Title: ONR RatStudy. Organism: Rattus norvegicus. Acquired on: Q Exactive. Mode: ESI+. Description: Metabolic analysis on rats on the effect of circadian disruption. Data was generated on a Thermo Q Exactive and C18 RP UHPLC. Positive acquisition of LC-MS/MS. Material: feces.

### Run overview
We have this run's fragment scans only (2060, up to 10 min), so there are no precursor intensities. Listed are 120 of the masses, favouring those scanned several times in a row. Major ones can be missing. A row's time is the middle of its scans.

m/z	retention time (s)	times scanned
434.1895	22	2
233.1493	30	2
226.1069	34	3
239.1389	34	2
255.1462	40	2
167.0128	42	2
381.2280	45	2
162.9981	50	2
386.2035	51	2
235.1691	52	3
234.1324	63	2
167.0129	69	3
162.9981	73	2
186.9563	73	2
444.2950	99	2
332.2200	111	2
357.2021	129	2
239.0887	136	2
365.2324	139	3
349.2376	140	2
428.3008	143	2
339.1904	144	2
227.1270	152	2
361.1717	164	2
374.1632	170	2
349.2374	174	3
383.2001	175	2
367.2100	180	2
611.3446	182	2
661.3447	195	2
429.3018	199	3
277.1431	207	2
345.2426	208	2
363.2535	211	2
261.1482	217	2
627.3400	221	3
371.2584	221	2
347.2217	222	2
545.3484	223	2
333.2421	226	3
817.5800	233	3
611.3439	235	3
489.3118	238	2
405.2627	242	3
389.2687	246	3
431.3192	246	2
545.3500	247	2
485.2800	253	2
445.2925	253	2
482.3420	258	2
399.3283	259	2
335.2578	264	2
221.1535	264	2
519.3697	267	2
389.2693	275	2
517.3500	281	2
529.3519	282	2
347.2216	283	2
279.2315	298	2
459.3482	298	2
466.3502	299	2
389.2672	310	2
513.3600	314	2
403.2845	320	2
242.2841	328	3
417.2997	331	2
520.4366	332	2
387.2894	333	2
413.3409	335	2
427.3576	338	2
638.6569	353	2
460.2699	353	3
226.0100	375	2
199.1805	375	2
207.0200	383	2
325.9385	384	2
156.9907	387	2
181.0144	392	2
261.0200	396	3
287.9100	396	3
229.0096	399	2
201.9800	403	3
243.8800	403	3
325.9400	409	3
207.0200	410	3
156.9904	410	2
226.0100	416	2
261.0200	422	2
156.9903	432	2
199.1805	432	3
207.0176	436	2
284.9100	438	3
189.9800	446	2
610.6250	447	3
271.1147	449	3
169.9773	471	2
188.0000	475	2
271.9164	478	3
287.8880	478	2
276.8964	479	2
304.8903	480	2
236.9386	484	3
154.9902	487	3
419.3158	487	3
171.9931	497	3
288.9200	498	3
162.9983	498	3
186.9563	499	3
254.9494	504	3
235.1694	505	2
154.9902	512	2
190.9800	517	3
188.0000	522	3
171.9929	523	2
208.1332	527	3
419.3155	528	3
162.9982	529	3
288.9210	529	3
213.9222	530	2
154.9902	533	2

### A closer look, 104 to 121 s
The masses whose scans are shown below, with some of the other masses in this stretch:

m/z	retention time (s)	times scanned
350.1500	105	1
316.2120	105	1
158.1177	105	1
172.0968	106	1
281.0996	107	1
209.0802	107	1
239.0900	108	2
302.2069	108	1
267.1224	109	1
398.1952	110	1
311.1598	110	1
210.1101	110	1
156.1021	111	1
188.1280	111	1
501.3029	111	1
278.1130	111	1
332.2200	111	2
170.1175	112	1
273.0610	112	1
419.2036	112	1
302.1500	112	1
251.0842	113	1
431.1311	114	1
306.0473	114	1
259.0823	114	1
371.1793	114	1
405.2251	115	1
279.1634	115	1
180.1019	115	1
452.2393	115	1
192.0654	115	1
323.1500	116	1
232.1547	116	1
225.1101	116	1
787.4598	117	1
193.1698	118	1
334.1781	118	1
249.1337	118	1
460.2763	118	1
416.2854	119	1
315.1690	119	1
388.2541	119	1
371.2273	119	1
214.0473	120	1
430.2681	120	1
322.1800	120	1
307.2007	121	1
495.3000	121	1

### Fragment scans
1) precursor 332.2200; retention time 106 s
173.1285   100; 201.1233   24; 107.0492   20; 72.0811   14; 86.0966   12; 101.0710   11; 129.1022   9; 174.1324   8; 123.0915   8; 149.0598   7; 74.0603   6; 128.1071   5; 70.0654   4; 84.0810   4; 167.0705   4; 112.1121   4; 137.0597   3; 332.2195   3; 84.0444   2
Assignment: Likely formula C15H29N3O5 ([M+H]+, ion C15H30N3O5+).
Peaks: 70.0654 = C4H8N+; 72.0811 = C4H10N+; 74.0603 = C3H8NO+; 86.0966 = C5H12N+; 101.0710 = C4H9N2O+; 107.0492 = C7H7O+; 123.0915 = C7H11N2+; 128.1071 = C7H14NO+; 129.1022 = C6H13N2O+; 149.0598 = C9H9O2+; 173.1285 = C8H17N2O2+ (C7H13NO3 lost); 201.1233 = C9H17N2O3+ (C6H13NO2 lost); 332.2195 = C15H30N3O5+ precursor
Possible structures for C15H29N3O5 [M+H]+ (probability): Thr-Val-Leu, CC(C)CC(NC(=O)C(NC(=O)C(N)C(C)O)C(C)C)C(=O)O (20%); Thr-Val-Ile, CCC(C)C(NC(=O)C(NC(=O)C(N)C(C)O)C(C)C)C(=O)O (14%); other (66%)

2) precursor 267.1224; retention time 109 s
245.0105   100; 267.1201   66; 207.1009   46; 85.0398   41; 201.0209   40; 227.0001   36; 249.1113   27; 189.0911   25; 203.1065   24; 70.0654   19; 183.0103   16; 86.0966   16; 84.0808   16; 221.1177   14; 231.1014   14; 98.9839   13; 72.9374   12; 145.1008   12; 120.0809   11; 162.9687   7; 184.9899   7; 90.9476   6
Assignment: Neutral losses: H2O to 249.1113, CH2O2 to 221.1177, C2H4O2 to 207.1009, CH2O2 + H2O to 203.1065. Low-mass fragments fit 145.1008 C11H13+, 120.0809 C8H10N+, 86.0966 C5H12N+, 85.0398 C3H5N2O+, 84.0808 C5H10N+, 70.0654 C4H8N+. Commonly read as 86.0966 (leucine or isoleucine immonium), 84.0808 (lysine or pipecolate immonium), 70.0654 (proline immonium), though other structures fit.

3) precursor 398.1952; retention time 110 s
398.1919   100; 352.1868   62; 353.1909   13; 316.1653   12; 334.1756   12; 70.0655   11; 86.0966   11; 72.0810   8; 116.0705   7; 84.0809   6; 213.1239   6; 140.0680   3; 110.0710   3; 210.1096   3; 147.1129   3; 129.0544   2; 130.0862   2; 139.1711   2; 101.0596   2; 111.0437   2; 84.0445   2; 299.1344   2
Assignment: Low-mass fragments fit 116.0705 C5H10NO2+, 110.0710 C5H8N3+, 86.0966 C5H12N+, 84.0809 C5H10N+, 72.0810 C4H10N+, 70.0655 C4H8N+. Commonly read as 86.0966 (leucine or isoleucine immonium), 70.0655 (proline immonium), though other structures fit.

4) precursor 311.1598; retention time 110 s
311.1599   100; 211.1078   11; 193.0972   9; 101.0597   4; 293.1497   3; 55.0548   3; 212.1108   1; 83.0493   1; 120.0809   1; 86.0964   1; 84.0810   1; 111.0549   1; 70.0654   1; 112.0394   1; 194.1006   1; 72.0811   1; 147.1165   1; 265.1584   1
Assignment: Tentative composition C15H23N2O5+.
Peaks: 55.0548 = C4H7+; 70.0654 = C4H8N+; 72.0811 = C4H10N+; 83.0493 = C5H7O+; 84.0810 = C5H10N+; 86.0964 = C5H12N+; 101.0597 = C5H9O2+; 111.0549 = C5H7N2O+; 112.0394 = C5H6NO2+ (C10H17NO3 lost); 120.0809 = C8H10N+ (C7H13NO5 lost); 147.1165 = C11H15+ (C4H8N2O5 lost); 193.0972 = C10H13N2O2+ (C5H10O3 lost); 211.1078 = C10H15N2O3+ (C5H8O2 lost); 293.1497 = C15H21N2O4+ (H2O lost); 311.1599 = C15H23N2O5+ precursor
Possible structures for C15H22N2O5 [M+H]+ (probability): 5-[[3-(4-carboxybutoxy)-2-pyridinyl]amino]pentanoic acid, O=C(O)CCCCNc1ncccc1OCCCCC(=O)O (31%); O=C(O)CCCCN(CCCCC(=O)O)c1ncccc1O (in silico) (3%); other (66%)

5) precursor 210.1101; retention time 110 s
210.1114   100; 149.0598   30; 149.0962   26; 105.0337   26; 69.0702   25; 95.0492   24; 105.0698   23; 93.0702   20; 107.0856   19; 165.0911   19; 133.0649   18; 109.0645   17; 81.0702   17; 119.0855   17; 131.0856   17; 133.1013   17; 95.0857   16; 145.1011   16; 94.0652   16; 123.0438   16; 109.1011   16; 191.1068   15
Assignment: Tentative composition C9H17NNaO3+. Another ion of the same compound would help confirm this.
Peaks: 69.0702 = C5H9+ (C4H8NNaO3 lost); 81.0702 = C6H9+ (C3H8NNaO3 lost); 93.0702 = C7H9+; 94.0652 = C6H8N+; 95.0492 = C6H7O+; 95.0857 = C7H11+ (C2H6NNaO3 lost); 105.0337 = C7H5O+; 105.0698 = C8H9+; 107.0856 = C8H11+; 109.0645 = C7H9O+; 109.1011 = C8H13+ (CH4NNaO3 lost); 119.0855 = C9H11+; 123.0438 = C7H7O2+; 133.0649 = C9H9O+; 210.1114 = C9H17NNaO3+ precursor

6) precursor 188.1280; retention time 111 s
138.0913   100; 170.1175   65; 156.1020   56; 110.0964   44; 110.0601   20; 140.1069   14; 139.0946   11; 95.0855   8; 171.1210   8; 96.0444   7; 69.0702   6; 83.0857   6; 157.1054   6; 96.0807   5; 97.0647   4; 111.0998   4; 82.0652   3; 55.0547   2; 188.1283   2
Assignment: Likely formula C9H17NO3 ([M+H]+, ion C9H18NO3+).
Peaks: 69.0702 = C5H9+ (C4H9NO3 lost); 83.0857 = C6H11+ (C3H7NO3 lost); 95.0855 = C7H11+ (C2H7NO3 lost); 96.0444 = C5H6NO+; 96.0807 = C6H10N+ (C3H8O3 lost); 110.0601 = C6H8NO+; 110.0964 = C7H12N+ (C2H6O3 lost); 138.0913 = C8H12NO+; 140.1069 = C8H14NO+ (CH4O2 lost); 156.1020 = C8H14NO2+ (CH4O lost); 170.1175 = C9H16NO2+ (H2O lost); 188.1283 = C9H18NO3+ precursor

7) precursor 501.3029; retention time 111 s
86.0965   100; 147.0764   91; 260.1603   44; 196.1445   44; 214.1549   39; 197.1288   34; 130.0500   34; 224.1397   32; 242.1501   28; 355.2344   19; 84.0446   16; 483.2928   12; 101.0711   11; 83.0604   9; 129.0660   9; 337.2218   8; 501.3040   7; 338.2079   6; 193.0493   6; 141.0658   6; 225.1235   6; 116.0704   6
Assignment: Likely formula C22H40N6O7 ([M+H]+, ion C22H41N6O7+).
Peaks: 83.0604 = C4H7N2+; 84.0446 = C4H6NO+; 86.0965 = C5H12N+; 101.0711 = C4H9N2O+; 116.0704 = C5H10NO2+; 129.0660 = C5H9N2O2+; 130.0500 = C5H8NO3+; 141.0658 = C6H9N2O2+; 147.0764 = C5H11N2O3+; 193.0493 = C10H9O4+; 196.1445 = C10H18N3O+; 197.1288 = C10H17N2O2+; 214.1549 = C10H20N3O2+; 224.1397 = C11H18N3O2+; 225.1235 = C11H17N2O3+; 242.1501 = C11H20N3O3+; 260.1603 = C11H22N3O4+; 338.2079 = C17H28N3O4+ (C5H13N3O3 lost); 355.2344 = C17H31N4O4+ (C5H10N2O3 lost); 483.2928 = C22H39N6O6+ (H2O lost); 501.3040 = C22H41N6O7+ precursor
Possible structures for C22H40N6O7 [M+H]+ (probability): CC(C)CC(NC(=O)C(N)CCC(N)=O)C(=O)NC(CC(C)C)C(=O)NC(CCC(N)=O)C(=O)O (in silico) (11%); CCC(C)C(NC(=O)C(N)CCC(N)=O)C(=O)NC(CC(C)C)C(=O)NC(CCC(N)=O)C(=O)O (in silico) (4%); other (85%)

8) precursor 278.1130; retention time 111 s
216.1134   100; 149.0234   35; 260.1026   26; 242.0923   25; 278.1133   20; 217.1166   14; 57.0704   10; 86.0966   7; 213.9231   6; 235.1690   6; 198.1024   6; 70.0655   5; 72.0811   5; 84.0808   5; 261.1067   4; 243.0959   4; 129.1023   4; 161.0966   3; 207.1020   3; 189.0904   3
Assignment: Likely formula C13H15N3O4 ([M+H]+, ion C13H16N3O4+).
Peaks: 57.0704 = C4H9+; 70.0655 = C4H8N+; 72.0811 = C4H10N+; 84.0808 = C5H10N+ (C8H6N2O4 lost); 86.0966 = C5H12N+ (C8H4N2O4 lost); 149.0234 = C8H5O3+ (C5H11N3O lost); 198.1024 = C12H12N3+ (CH4O4 lost); 216.1134 = C12H14N3O+ (CH2O3 lost); 242.0923 = C13H12N3O2+ (2 H2O lost); 260.1026 = C13H14N3O3+ (H2O lost); 278.1133 = C13H16N3O4+ precursor

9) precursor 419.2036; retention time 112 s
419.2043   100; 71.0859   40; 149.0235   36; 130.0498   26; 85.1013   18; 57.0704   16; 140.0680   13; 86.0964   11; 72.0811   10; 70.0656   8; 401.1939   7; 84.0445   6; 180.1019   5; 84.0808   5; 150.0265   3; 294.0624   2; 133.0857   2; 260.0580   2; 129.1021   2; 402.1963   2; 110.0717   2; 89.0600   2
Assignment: Neutral losses: H2O to 401.1939. Low-mass fragments fit 130.0498 C5H8NO3+, 86.0964 C5H12N+, 85.1013 C6H13+, 84.0808 C5H10N+, 84.0445 C4H6NO+, 72.0811 C4H10N+, 71.0859 C5H11+, 70.0656 C4H8N+, 57.0704 C4H9+. Commonly read as 86.0964 (leucine or isoleucine immonium), 84.0445 (glutamate or glutamine fragment), 70.0656 (proline immonium), though other structures fit.

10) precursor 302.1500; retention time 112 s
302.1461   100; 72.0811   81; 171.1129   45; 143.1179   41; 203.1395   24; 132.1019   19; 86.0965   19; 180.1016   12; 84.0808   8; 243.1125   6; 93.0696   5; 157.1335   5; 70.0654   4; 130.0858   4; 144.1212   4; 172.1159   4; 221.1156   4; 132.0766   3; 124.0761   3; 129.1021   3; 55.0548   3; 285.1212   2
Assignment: Ranked ion formulas (unconfirmed): C16H20N3O3+, score 0.90. Top candidate: [M+H]+ of C16H19N3O3. Assuming C16H20N3O3+: fragment formulas: 243.1125 C14H15N2O2+, 180.1016 C10H14NO2+, 171.1129 C8H15N2O2+, 143.1179 C7H15N2O+, 132.1019 C6H14NO2+, 132.0766 C4H10N3O2+, 130.0858 C6H12NO2+, 129.1021 C6H13N2O+, 124.0761 C7H10NO+, 93.0696 C7H9+, 86.0965 C5H12N+, 84.0808 C5H10N+, 72.0811 C4H10N+, 70.0654 C4H8N+.

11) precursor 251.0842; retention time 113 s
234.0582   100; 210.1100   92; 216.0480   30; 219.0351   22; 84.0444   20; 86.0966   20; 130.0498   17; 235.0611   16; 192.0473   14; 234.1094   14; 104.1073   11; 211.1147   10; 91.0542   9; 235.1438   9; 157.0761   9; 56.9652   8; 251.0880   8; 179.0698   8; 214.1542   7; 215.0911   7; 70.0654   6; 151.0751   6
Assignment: Tentative composition C12H15N2O2S+. This scan alone may not settle the call.
Peaks: 70.0654 = C4H8N+ (C8H7NO2S lost); 84.0444 = C4H6NO+ (C8H9NOS lost); 91.0542 = C7H7+ (C5H8N2O2S lost); 151.0751 = C9H11O2+ (C3H4N2S lost); 157.0761 = C10H9N2+ (C2H6O2S lost); 192.0473 = C10H10NOS+ (C2H5NO lost); 216.0480 = C12H10NOS+ (H2O + NH3 lost); 219.0351 = C11H9NO2S+•; 234.0582 = C12H12NO2S+ (NH3 lost)

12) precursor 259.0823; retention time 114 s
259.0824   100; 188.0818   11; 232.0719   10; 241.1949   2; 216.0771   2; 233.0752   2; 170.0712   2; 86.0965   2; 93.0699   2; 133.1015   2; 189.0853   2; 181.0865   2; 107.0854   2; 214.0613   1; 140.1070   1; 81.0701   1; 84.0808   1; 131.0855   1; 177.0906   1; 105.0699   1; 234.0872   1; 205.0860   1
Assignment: Likely formula C12H10N4O3 ([M+H]+, ion C12H11N4O3+).
Peaks: 105.0699 = C8H9+ (C4H2N4O3 lost); 131.0855 = C10H11+ (C2N4O3 lost); 170.0712 = C10H8N3+ (C2H3NO3 lost); 188.0818 = C10H10N3O+ (C2HNO2 lost); 214.0613 = C11H8N3O2+ (CH3NO lost); 216.0771 = C11H10N3O2+ (HNCO lost); 232.0719 = C11H10N3O3+ (HCN lost); 259.0824 = C12H11N4O3+ precursor

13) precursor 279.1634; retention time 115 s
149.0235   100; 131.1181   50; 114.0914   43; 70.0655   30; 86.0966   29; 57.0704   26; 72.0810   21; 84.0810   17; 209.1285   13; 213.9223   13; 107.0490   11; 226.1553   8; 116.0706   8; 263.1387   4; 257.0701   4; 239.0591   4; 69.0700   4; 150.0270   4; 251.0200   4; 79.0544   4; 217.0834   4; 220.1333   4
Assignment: Low-mass fragments fit 86.0966 C5H12N+, 84.0810 C5H10N+, 72.0810 C4H10N+, 70.0655 C4H8N+, 57.0704 C4H9+. Commonly read as 86.0966 (leucine or isoleucine immonium), 84.0810 (lysine or pipecolate immonium), 70.0655 (proline immonium), though other structures fit.

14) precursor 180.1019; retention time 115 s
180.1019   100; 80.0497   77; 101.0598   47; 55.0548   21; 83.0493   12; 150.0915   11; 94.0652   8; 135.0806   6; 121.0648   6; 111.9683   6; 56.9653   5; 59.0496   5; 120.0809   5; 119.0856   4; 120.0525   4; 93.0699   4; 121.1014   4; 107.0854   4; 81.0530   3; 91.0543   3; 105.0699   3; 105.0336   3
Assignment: The ion is C10H14NO2+.
Peaks: 55.0548 = C4H7+ (C6H7NO2 lost); 59.0496 = C3H7O+ (C7H7NO lost); 80.0497 = C5H6N+ (C5H8O2 lost); 83.0493 = C5H7O+ (C5H7NO lost); 91.0543 = C7H7+ (C3H7NO2 lost); 93.0699 = C7H9+ (C3H5NO2 lost); 94.0652 = C6H8N+ (C4H6O2 lost); 101.0598 = C5H9O2+ (C5H5N lost); 107.0854 = C8H11+ (C2H3NO2 lost); 119.0856 = C9H11+ (CH3NO2 lost); 120.0809 = C8H10N+ (C2H4O2 lost); 121.0648 = C8H9O+ (C2H5NO lost); 135.0806 = C9H11O+ (CH3NO lost); 150.0915 = C9H12NO+ (CH2O lost); 180.1019 = C10H14NO2+ precursor
Possible structures for C10H14NO2 [M]+ (probability): carboxybutylpyridinium, O=C(O)CCCC[n+]1ccccc1 (16%); other (84%)

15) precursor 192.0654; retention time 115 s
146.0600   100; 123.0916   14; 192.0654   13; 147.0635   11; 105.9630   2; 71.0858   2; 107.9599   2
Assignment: Likely formula C10H9NO3 ([M+H]+, ion C10H10NO3+).
Peaks: 146.0600 = C9H8NO+ (CH2O2 lost); 192.0654 = C10H10NO3+ precursor
Possible structures for C10H9NO3 [M+H]+ (probability): 5-hydroxyindole-3-acetic acid, O=C(O)Cc1c[nH]c2ccc(O)cc12 (15%); 5-oxo-4,6-dihydro-1H-quinoline-2-carboxylic acid, O=C(O)C1=CCC2=C(C=CCC2=O)N1 (5%); other (80%)

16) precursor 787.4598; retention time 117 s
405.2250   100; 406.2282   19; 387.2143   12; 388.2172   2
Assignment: Tentative composition C42H68NaO12+.

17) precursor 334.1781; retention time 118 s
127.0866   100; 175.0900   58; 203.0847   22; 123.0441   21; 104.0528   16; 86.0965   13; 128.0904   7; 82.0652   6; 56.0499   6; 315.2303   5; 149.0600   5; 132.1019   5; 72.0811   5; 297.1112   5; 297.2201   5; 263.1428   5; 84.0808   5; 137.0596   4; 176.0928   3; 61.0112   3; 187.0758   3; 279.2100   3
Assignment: Likely formula C14H27N3O4S ([M+H]+, ion C14H28N3O4S+). Class: Carboxylic acids and derivatives.
Peaks: 56.0499 = C3H6N+; 72.0811 = C4H10N+; 82.0652 = C5H8N+; 84.0808 = C5H10N+; 86.0965 = C5H12N+; 104.0528 = C4H10NS+; 123.0441 = C7H7O2+; 127.0866 = C6H11N2O+; 132.1019 = C6H14NO2+; 137.0596 = C8H9O2+; 149.0600 = C9H9O2+; 175.0900 = C7H15N2OS+ (C7H13NO3 lost); 203.0847 = C8H15N2O2S+ (C6H13NO2 lost); 263.1428 = C11H23N2O3S+ (C3H5NO lost)
Possible structures for C14H27N3O4S [M+H]+ (probability): Ala-Met-Ile, CCC(C)C(NC(=O)C(CCSC)NC(=O)C(C)N)C(=O)O (25%); other (75%)

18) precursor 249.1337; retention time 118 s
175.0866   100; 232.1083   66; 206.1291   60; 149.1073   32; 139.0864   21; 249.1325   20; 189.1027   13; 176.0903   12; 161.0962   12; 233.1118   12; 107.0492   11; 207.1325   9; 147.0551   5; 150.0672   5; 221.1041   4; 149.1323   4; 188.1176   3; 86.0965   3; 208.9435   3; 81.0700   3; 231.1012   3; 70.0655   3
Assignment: Tentative composition C12H17N4O2+.
Peaks: 107.0492 = C7H7O+ (C5H10N4O lost); 139.0864 = C7H11N2O+ (C5H6N2O lost); 147.0551 = C8H7N2O+ (C4H10N2O lost); 149.1073 = C9H13N2+ (C3H4N2O2 lost); 175.0866 = C10H11N2O+ (C2H6N2O lost); 189.1027 = C11H13N2O+ (CH4N2O lost); 206.1291 = C11H16N3O+ (HNCO lost); 221.1041 = C10H13N4O2+ (C2H4 lost); 232.1083 = C12H14N3O2+ (NH3 lost); 249.1325 = C12H17N4O2+ precursor

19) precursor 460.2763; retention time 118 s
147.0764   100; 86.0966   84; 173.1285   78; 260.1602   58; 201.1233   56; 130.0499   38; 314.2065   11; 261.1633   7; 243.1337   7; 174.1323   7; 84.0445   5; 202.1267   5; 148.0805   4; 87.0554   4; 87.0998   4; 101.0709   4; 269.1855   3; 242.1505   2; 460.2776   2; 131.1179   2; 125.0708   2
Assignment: Likely formula C20H37N5O7 ([M+H]+, ion C20H38N5O7+).
Peaks: 84.0445 = C4H6NO+; 86.0966 = C5H12N+; 87.0554 = C3H7N2O+; 130.0499 = C5H8NO3+; 147.0764 = C5H11N2O3+; 173.1285 = C8H17N2O2+; 201.1233 = C9H17N2O3+; 243.1337 = C11H19N2O4+; 260.1602 = C11H22N3O4+; 314.2065 = C15H28N3O4+ (C5H10N2O3 lost); 460.2776 = C20H38N5O7+ precursor

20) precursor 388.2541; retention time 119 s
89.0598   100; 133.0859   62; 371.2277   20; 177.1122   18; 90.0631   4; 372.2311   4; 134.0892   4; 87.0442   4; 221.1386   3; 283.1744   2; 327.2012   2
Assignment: [M+NH4]+ of C16H34O9: Octaethylene glycol, OCCOCCOCCOCCOCCOCCOCCOCCO.
Peaks: 89.0598 = C4H9O2+ from *CCOCCO; 133.0859 = C6H13O3+ from *CCOCCOCCO; 177.1122 = C8H17O4+ from *CCOCCOCCOCCO; 371.2277 = C16H35O9+ (NH3 lost)
Possible structures for C16H34O9 [M+NH4]+ (probability): Octaethylene glycol, OCCOCCOCCOCCOCCOCCOCCOCCO (90%); other (10%)

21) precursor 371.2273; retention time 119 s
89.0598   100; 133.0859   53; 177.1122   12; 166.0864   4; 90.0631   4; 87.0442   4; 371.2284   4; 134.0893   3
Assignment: Appears at about the same time as scan 20, and together they fit one molecule, C16H34O9, as [M+NH4]+ there and [M+H]+ here. [M+H]+ of C16H34O9: Octaethylene glycol, OCCOCCOCCOCCOCCOCCOCCOCCO.
Peaks: 89.0598 = C4H9O2+ from *CCOCCO; 133.0859 = C6H13O3+ from *CCOCCOCCO; 177.1122 = C8H17O4+ from *CCOCCOCCOCCO; 371.2284 = C16H35O9+ precursor
Possible structures for C16H34O9 [M+H]+ (probability): Octaethylene glycol, OCCOCCOCCOCCOCCOCCOCCOCCO (92%); other (8%)

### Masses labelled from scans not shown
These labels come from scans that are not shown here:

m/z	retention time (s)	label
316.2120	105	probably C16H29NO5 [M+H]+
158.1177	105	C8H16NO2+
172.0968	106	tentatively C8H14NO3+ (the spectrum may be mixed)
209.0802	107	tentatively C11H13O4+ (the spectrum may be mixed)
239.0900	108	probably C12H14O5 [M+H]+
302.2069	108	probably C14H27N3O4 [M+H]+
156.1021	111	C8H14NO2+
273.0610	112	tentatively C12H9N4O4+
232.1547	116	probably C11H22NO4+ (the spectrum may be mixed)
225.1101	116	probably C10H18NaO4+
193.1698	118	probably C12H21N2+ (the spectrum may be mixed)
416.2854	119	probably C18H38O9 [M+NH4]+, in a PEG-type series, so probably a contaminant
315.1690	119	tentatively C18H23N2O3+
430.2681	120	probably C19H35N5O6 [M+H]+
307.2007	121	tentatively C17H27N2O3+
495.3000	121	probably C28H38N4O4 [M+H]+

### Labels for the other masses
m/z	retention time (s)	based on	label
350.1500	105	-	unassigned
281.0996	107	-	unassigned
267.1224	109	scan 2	unassigned
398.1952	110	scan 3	unassigned
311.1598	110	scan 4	tentatively C15H23N2O5+
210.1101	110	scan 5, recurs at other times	tentatively C9H17NNaO3+ (perhaps background, or a peak's tail)
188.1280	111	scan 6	probably C9H17NO3 [M+H]+
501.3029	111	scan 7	probably C22H40N6O7 [M+H]+
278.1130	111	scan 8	probably C13H15N3O4 [M+H]+
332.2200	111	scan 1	probably C15H29N3O5 [M+H]+
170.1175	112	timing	probably [M+H-H2O]+ of the molecule that gives 188.1280 (C9H17NO3)
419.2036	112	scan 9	unassigned
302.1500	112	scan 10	unassigned
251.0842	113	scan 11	tentatively C12H15N2O2S+
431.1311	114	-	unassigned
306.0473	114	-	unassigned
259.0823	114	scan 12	probably C12H10N4O3 [M+H]+
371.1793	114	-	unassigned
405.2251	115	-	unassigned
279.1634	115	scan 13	unassigned
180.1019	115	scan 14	C10H14NO2+
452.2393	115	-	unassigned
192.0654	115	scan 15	probably C10H9NO3 [M+H]+
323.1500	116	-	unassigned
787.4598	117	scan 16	tentatively C42H68NaO12+
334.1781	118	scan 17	probably C14H27N3O4S [M+H]+
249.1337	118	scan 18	tentatively C12H17N4O2+
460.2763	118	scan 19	probably C20H37N5O7 [M+H]+
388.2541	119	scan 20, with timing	probably [M+NH4]+ of the molecule that gives 371.2273 (Octaethylene glycol), usually a lab contaminant
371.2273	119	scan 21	Octaethylene glycol, C16H34O9 [M+H]+, usually a lab contaminant
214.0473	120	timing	probably [M+Na]+ of the molecule that gives 192.0654 (C10H9NO3)
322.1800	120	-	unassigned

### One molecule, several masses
- At 111 s, 2 masses probably come from one molecule, C9H17NO3: 188.1280 [M+H]+ and 170.1175 [M+H-H2O]+.
- At 115 s, 2 masses probably come from one molecule, C10H9NO3: 192.0654 [M+H]+ and 214.0473 [M+Na]+.
- At 119 s, 2 masses probably come from one molecule, Octaethylene glycol (C16H34O9), usually a lab contaminant: 371.2273 [M+H]+ and 388.2541 [M+NH4]+.